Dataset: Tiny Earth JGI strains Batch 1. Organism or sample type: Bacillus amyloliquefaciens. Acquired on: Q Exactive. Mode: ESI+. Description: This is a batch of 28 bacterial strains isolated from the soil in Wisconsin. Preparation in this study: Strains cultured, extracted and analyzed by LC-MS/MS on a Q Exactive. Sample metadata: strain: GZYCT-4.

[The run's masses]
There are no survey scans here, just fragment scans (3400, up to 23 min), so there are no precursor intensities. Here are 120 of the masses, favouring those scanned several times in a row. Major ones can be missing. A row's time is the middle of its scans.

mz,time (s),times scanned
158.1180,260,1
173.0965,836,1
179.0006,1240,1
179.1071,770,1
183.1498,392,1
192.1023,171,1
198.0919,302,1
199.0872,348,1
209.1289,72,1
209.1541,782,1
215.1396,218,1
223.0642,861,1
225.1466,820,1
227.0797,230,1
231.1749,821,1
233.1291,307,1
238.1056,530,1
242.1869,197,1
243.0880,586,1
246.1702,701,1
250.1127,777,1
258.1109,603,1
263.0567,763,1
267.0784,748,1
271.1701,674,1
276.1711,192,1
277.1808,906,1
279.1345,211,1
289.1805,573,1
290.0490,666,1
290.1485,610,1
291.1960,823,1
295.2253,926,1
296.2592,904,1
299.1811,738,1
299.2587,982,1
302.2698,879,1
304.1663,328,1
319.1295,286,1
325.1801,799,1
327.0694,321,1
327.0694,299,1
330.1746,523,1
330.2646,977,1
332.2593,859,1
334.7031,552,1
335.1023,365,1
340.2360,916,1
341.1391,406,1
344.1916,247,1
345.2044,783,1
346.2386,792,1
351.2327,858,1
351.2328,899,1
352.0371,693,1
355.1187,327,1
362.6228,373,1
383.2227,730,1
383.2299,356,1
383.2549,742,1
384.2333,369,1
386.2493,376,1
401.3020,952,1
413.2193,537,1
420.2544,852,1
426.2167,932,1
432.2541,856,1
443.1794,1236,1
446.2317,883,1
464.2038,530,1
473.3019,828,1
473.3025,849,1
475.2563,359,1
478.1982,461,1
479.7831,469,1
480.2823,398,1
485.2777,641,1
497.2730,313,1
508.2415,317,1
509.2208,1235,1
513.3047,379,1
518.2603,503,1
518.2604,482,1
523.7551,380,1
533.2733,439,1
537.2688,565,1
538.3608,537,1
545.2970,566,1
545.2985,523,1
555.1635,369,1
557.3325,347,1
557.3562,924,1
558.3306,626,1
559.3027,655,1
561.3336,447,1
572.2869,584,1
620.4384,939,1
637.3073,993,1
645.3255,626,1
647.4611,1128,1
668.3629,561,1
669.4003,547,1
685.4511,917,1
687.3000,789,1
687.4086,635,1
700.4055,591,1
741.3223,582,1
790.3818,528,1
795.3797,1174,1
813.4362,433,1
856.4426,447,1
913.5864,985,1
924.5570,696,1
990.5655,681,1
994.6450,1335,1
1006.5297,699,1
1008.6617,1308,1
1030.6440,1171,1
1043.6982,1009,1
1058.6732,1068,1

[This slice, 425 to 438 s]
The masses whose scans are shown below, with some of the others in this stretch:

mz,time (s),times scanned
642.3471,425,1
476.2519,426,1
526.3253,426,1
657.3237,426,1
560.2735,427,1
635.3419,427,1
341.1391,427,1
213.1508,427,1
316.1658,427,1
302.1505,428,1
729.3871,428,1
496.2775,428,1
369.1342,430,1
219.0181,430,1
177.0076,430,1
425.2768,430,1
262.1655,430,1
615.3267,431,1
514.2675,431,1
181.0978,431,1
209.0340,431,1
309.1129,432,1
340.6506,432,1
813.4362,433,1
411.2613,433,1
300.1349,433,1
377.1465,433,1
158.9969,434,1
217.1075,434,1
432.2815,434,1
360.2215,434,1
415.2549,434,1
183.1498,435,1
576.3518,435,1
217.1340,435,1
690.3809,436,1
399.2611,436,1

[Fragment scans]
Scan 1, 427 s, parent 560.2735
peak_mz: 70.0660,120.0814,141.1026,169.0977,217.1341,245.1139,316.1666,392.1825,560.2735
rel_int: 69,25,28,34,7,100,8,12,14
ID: Tentatively CC(N)C(=O)N1CCCC1C(=O)NC(Cc1ccccc1)C(=O)N1CCCC1C(=O)NC(CCC(=O)O)C(=O)O or a related isomer (C27H37N5O8, [M+H]+). Confidence 0.60. Likely class: Polypeptides.
Annotated peaks: 70.0660: C4H8N+; 120.0814: C8H10N+; 141.1026: C7H13N2O+; 169.0977: C8H13N2O2+; 217.1341: C13H17N2O+; 245.1139: C10H17N2O5+; 316.1666: C17H22N3O3+; 392.1825: C19H26N3O6+; 560.2735: C27H38N5O8+ (precursor)

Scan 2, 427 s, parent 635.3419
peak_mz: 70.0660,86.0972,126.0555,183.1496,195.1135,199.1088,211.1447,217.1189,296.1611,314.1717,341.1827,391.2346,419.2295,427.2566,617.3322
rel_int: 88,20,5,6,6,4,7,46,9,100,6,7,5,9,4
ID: Ion C30H47N6O9+, likely [M+H]+ of C30H46N6O9; structure open. Confidence 0.78.
Possible structures for C30H46N6O9 [M+H]+ (probability): CC(C)CC(NC(=O)C1CCCN1C(=O)C1CCC(=O)N1)C(=O)N1CCCC1C(=O)N1CCCC1C(=O)NC(C(=O)O)C(C)O (in silico), p=0.12; none of these, p=0.88
Annotated peaks: 70.0660: C4H8N+; 86.0972: C5H12N+; 126.0555: C6H8NO2+; 183.1496: C10H19N2O+; 195.1135: C10H15N2O2+; 199.1088: C9H15N2O3+; 211.1447: C11H19N2O2+; 217.1189: C9H17N2O4+; 296.1611: C14H22N3O4+; 314.1717: C14H24N3O5+; 427.2566: C20H35N4O6+; 617.3322: C30H45N6O8+ loss of H2O

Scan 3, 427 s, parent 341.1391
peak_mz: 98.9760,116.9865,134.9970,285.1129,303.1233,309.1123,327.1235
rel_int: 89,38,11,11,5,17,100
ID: Best ion formula, uncertain: C20H21O5+. This ion alone may not settle the call. Some main peaks are unassigned, so the spectrum may be mixed.

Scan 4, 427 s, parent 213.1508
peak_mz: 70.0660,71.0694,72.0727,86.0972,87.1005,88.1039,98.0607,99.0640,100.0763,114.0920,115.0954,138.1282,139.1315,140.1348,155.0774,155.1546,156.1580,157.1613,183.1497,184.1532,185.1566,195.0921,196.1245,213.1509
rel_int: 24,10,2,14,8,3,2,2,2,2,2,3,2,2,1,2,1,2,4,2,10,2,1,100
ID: Precursor loses CO to 185.1566. Small ions: 138.1282 C9H16N+.

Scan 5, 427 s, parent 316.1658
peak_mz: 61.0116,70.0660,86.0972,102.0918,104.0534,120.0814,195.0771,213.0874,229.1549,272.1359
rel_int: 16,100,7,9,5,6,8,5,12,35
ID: Small ions: 120.0814 C8H10N+, 102.0918 C5H12NO+, 86.0972 C5H12N+.

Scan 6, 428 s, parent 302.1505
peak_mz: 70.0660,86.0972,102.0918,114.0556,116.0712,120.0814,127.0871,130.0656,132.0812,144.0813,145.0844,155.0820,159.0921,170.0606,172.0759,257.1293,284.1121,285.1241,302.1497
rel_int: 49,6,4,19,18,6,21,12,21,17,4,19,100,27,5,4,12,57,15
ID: [M+H]+ of C16H19N3O3: trp-pro, NC(Cc1c[nH]c2ccccc12)C(=O)N1CCCC1C(=O)O, or an isomer much like it. Confidence 0.91. Likely class: Carboxylic acids and derivatives.
Possible structures for C16H19N3O3 [M+H]+ (probability): trp-pro, NC(Cc1c[nH]c2ccccc12)C(=O)N1CCCC1C(=O)O, p=0.48; none of these, p=0.52
Annotated peaks: 70.0660: C4H8N+; 86.0972: C5H12N+; 102.0918: C5H12NO+; 114.0556: C5H8NO2+; 116.0712: C5H10NO2+; 120.0814: C8H10N+; 127.0871: C6H11N2O+; 130.0656: C9H8N+; 132.0812: C9H10N+; 144.0813: C10H10N+; 155.0820: C7H11N2O2+; 159.0921: C10H11N2+; 170.0606: C11H8NO+; 172.0759: C11H10NO+; 257.1293: C15H17N2O2+ loss of CH3NO; 285.1241: C16H17N2O3+ loss of NH3; 302.1497: C16H20N3O3+ (precursor)

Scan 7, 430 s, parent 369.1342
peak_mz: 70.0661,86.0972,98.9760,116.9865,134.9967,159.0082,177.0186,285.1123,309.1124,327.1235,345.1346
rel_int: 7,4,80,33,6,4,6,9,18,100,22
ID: Best ion formula, uncertain: C21H21O6+. This ion alone may not settle the call.

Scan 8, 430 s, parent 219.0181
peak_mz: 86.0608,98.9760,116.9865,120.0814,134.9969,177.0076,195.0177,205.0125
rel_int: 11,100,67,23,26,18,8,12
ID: Precursor loses C2H2O to 177.0076. Small ions: 86.0608 C4H8NO+.

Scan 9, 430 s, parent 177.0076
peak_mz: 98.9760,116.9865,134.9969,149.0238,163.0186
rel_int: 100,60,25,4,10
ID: Likely calcium adduct ion: CaC4H9O5+. Confidence 0.91.

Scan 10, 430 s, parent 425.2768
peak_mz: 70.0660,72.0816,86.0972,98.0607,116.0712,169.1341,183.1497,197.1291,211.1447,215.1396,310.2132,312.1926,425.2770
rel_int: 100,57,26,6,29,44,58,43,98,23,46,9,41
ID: Ion C21H37N4O5+, likely [M+H]+ of C21H36N4O5; structure open. Confidence 1.00.
Possible structures for C21H36N4O5 [M+H]+ (probability): CC(C)CC(N)C(=O)N1CCCC1C(=O)NC(C(=O)N1CCCC1C(=O)O)C(C)C (in silico), p=0.11; CCC(C)C(N)C(=O)N1CCCC1C(=O)NC(C(=O)N1CCCC1C(=O)O)C(C)C (in silico), p=0.03; none of these, p=0.86
Annotated peaks: 70.0660: C4H8N+; 72.0816: C4H10N+; 86.0972: C5H12N+; 98.0607: C5H8NO+; 116.0712: C5H10NO2+; 169.1341: C9H17N2O+; 183.1497: C10H19N2O+; 197.1291: C10H17N2O2+; 211.1447: C11H19N2O2+; 215.1396: C10H19N2O3+; 310.2132: C16H28N3O3+; 312.1926: C15H26N3O4+; 425.2770: C21H37N4O5+ (precursor)

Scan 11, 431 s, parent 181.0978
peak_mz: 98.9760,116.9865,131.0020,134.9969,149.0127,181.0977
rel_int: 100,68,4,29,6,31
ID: Best ion formula, uncertain: C9H13N2O2+. May be an in-source fragment. Some main peaks are unassigned, so the spectrum may be mixed.

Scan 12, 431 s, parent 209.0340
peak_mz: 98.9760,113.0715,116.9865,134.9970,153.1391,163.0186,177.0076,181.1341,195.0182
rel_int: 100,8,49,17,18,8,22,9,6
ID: Likely calcium adduct ion: CaC6H12NO3Na+. Confidence 0.71.

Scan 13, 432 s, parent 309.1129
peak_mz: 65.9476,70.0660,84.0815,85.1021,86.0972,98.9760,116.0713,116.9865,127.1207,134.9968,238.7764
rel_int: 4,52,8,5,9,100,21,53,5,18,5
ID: Small ions: 116.0713 C5H10NO2+, 86.0972 C5H12N+, 84.0815 C5H10N+.

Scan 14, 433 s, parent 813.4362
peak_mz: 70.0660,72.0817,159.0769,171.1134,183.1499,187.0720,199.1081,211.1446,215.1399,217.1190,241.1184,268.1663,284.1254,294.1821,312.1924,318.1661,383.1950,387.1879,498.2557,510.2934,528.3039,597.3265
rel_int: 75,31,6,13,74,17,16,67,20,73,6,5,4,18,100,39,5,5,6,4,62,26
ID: Ion C36H61N8O13+, likely [M+H]+ of C36H60N8O13; structure open. A better scan would help confirm this. Confidence 0.88.
Annotated peaks: 70.0660: C4H8N+; 72.0817: C4H10N+; 159.0769: C6H11N2O3+; 171.1134: C8H15N2O2+; 183.1499: C10H19N2O+; 187.0720: C7H11N2O4+; 199.1081: C9H15N2O3+; 211.1446: C11H19N2O2+; 215.1399: C10H19N2O3+; 217.1190: C9H17N2O4+; 241.1184: C11H17N2O4+; 268.1663: C13H22N3O3+; 284.1254: C12H18N3O5+; 294.1821: C15H24N3O3+; 312.1924: C15H26N3O4+; 318.1661: C11H22N6O5+•; 498.2557: C21H40NO12+

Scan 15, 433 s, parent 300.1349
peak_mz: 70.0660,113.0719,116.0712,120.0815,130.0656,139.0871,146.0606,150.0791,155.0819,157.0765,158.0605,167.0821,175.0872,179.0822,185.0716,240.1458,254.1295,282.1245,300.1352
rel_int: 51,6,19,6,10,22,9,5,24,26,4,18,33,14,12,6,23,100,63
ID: Tentatively O=C1C2CC3(O)c4ccccc4NC3N2C(=O)C2CCCN12 or a related isomer (C16H17N3O3, [M+H]+). Confidence 0.53. Likely class: Indoles and derivatives.
Annotated peaks: 70.0660: C4H8N+; 113.0719: C5H9N2O+; 116.0712: C5H10NO2+; 120.0815: C8H10N+; 130.0656: C9H8N+; 139.0871: C7H11N2O+; 146.0606: C9H8NO+; 155.0819: C7H11N2O2+; 157.0765: C10H9N2+; 158.0605: C10H8NO+; 167.0821: C8H11N2O2+; 175.0872: C10H11N2O+; 179.0822: C9H11N2O2+; 185.0716: C11H9N2O+; 254.1295: C15H16N3O+ loss of CH2O2; 282.1245: C16H16N3O2+ loss of H2O; 300.1352: C16H18N3O3+ (precursor)

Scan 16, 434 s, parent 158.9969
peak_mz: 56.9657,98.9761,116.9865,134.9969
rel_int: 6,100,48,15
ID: Likely inorganic or metal-containing ion. Confidence 0.80.

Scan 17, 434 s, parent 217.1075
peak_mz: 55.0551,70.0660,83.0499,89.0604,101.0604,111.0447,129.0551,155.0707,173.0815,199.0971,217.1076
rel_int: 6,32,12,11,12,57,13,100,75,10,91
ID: Precursor loses H2O to 199.0971. Small ions: 173.0815 C8H13O4+, 155.0707 C8H11O3+, 129.0551 C6H9O3+, 111.0447 C6H7O2+, 101.0604 C5H9O2+, 89.0604 C4H9O2+, 83.0499 C5H7O+.

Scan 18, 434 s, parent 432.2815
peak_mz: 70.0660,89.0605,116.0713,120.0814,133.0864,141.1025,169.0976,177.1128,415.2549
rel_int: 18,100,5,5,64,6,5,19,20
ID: [M+NH4]+ of C18H38O10, probably Nonaethylene glycol, OCCOCCOCCOCCOCCOCCOCCOCCOCCO. Confidence 0.85. Likely class: Organooxygen compounds.
Possible structures for C18H38O10 [M+NH4]+ (probability): Nonaethylene glycol, OCCOCCOCCOCCOCCOCCOCCOCCOCCO, p=0.85; none of these, p=0.15
Annotated peaks: 89.0605: C4H9O2+ (*CCOCCO); 133.0864: C6H13O3+ (*CCOCCOCCO); 177.1128: C8H17O4+ (*CCOCCOCCOCCO); 415.2549: C18H39O10+ loss of NH3

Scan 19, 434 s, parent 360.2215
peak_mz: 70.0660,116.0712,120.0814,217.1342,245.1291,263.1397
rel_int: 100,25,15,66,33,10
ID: Small ions: 120.0814 C8H10N+, 116.0712 C5H10NO2+.

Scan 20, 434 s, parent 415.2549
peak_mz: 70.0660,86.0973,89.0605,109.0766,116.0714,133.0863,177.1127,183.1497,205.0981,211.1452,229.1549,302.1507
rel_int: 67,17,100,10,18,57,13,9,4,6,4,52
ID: Elutes with scan 18, and the two masses fit one molecule, C18H38O10, as [M+NH4]+ there and [M+H]+ here. Going by this scan only: Small ions: 133.0863 C6H13O3+, 116.0714 C5H10NO2+, 109.0766 C6H9N2+, 89.0605 C4H9O2+. Commonly read as 133.0863 (polyethylene glycol unit), 89.0605 (polyethylene glycol unit), though other structures fit.

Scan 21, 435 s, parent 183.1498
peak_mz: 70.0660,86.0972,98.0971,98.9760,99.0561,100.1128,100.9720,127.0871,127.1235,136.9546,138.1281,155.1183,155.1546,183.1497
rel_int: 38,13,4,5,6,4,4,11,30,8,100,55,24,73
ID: The ion is C10H19N2O+. Confidence 0.90.
Annotated peaks: 70.0660: C4H8N+; 86.0972: C5H12N+ loss of C5H7NO; 98.0971: C6H12N+ loss of C4H7NO; 99.0561: C4H7N2O+ loss of C6H12; 100.1128: C6H14N+ loss of C4H5NO; 127.0871: C6H11N2O+ loss of C4H8; 127.1235: C7H15N2+ loss of C3H4O; 138.1281: C9H16N+ loss of CH3NO; 155.1183: C8H15N2O+ loss of C2H4; 155.1546: C9H19N2+ loss of CO; 183.1497: C10H19N2O+ (precursor)

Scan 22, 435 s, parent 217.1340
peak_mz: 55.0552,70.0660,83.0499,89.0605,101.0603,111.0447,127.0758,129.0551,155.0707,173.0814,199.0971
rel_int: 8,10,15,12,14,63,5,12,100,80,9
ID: The ion is C13H17N2O+. A better scan would help confirm this. Some main peaks are unassigned, so the spectrum may be mixed.

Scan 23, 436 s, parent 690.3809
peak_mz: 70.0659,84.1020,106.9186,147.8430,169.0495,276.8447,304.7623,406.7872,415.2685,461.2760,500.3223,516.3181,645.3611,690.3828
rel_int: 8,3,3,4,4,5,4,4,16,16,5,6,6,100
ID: Tentatively CCC(C)C(N)C(=O)N1CCCC1C(=O)N1CCCC1C(=O)NC(CC(C)C)C(=O)NC(C(=O)NC(CCC(N)=O)C(=O)O)C(C)O or a related isomer (C31H53N7O9, [M+Na]+). Confidence 0.52. Likely class: Polypeptides. This ion alone may not settle the call.
Annotated peaks: 70.0659: C4H8N+; 645.3611: C30H50N6NaO8+ loss of CH3NO; 690.3828: C31H53N7NaO9+ (precursor)

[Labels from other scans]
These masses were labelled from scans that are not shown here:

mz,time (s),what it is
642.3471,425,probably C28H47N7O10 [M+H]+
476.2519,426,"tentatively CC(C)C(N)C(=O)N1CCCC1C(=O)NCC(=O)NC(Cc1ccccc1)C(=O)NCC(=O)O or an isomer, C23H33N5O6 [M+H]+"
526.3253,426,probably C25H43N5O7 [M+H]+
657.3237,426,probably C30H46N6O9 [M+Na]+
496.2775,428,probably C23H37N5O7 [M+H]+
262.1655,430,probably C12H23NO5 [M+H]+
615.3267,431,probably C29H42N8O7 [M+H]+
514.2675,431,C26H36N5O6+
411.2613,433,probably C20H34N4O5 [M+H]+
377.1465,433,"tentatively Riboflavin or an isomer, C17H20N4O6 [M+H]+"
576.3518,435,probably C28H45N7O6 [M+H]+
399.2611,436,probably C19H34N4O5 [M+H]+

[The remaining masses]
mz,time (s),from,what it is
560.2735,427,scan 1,"tentatively CC(N)C(=O)N1CCCC1C(=O)NC(Cc1ccccc1)C(=O)N1CCCC1C(=O)NC(CCC(=O)O)C(=O)O or an isomer, C27H37N5O8 [M+H]+"
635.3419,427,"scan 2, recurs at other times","probably C30H46N6O9 [M+H]+ (perhaps background, or a peak's tail)"
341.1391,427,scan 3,tentatively C20H21O5+ (the spectrum may be mixed)
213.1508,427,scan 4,unassigned
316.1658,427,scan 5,unassigned
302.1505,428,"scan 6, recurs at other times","trp-pro or an isomer, C16H19N3O3 [M+H]+ (perhaps background, or a peak's tail)"
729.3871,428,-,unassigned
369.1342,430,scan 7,tentatively C21H21O6+
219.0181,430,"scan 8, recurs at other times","unassigned (perhaps background, or a peak's tail)"
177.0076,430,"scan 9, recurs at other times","probably a calcium adduct ion (perhaps background, or a peak's tail)"
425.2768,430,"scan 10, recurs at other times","probably C21H36N4O5 [M+H]+ (perhaps background, or a peak's tail)"
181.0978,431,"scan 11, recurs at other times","tentatively C9H13N2O2+ (the spectrum may be mixed) (perhaps background, or a peak's tail)"
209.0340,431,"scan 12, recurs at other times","probably a calcium adduct ion (perhaps background, or a peak's tail)"
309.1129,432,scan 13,unassigned
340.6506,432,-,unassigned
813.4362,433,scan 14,probably C36H60N8O13 [M+H]+
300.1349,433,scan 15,"tentatively O=C1C2CC3(O)c4ccccc4NC3N2C(=O)C2CCCN12 or an isomer, C16H17N3O3 [M+H]+"
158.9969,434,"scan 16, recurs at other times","probably an inorganic or metal-containing ion (perhaps background, or a peak's tail)"
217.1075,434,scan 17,unassigned
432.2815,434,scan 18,"likely Nonaethylene glycol, C18H38O10 [M+NH4]+, usually a lab contaminant"
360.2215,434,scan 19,unassigned
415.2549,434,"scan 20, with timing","probably [M+H]+ of the molecule that gives 432.2815 (likely Nonaethylene glycol), usually a lab contaminant"
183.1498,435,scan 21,C10H19N2O+
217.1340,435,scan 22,probably C13H17N2O+ (the spectrum may be mixed)
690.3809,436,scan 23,"tentatively CCC(C)C(N)C(=O)N1CCCC1C(=O)N1CCCC1C(=O)NC(CC(C)C)C(=O)NC(C(=O)NC(CCC(N)=O)C(=O)O)C(C)O or an isomer, C31H53N7O9 [M+Na]+"

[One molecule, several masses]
- At 434 s, 2 masses probably come from one molecule, likely Nonaethylene glycol (C18H38O10), usually a lab contaminant: 432.2815 [M+NH4]+ and 415.2549 [M+H]+.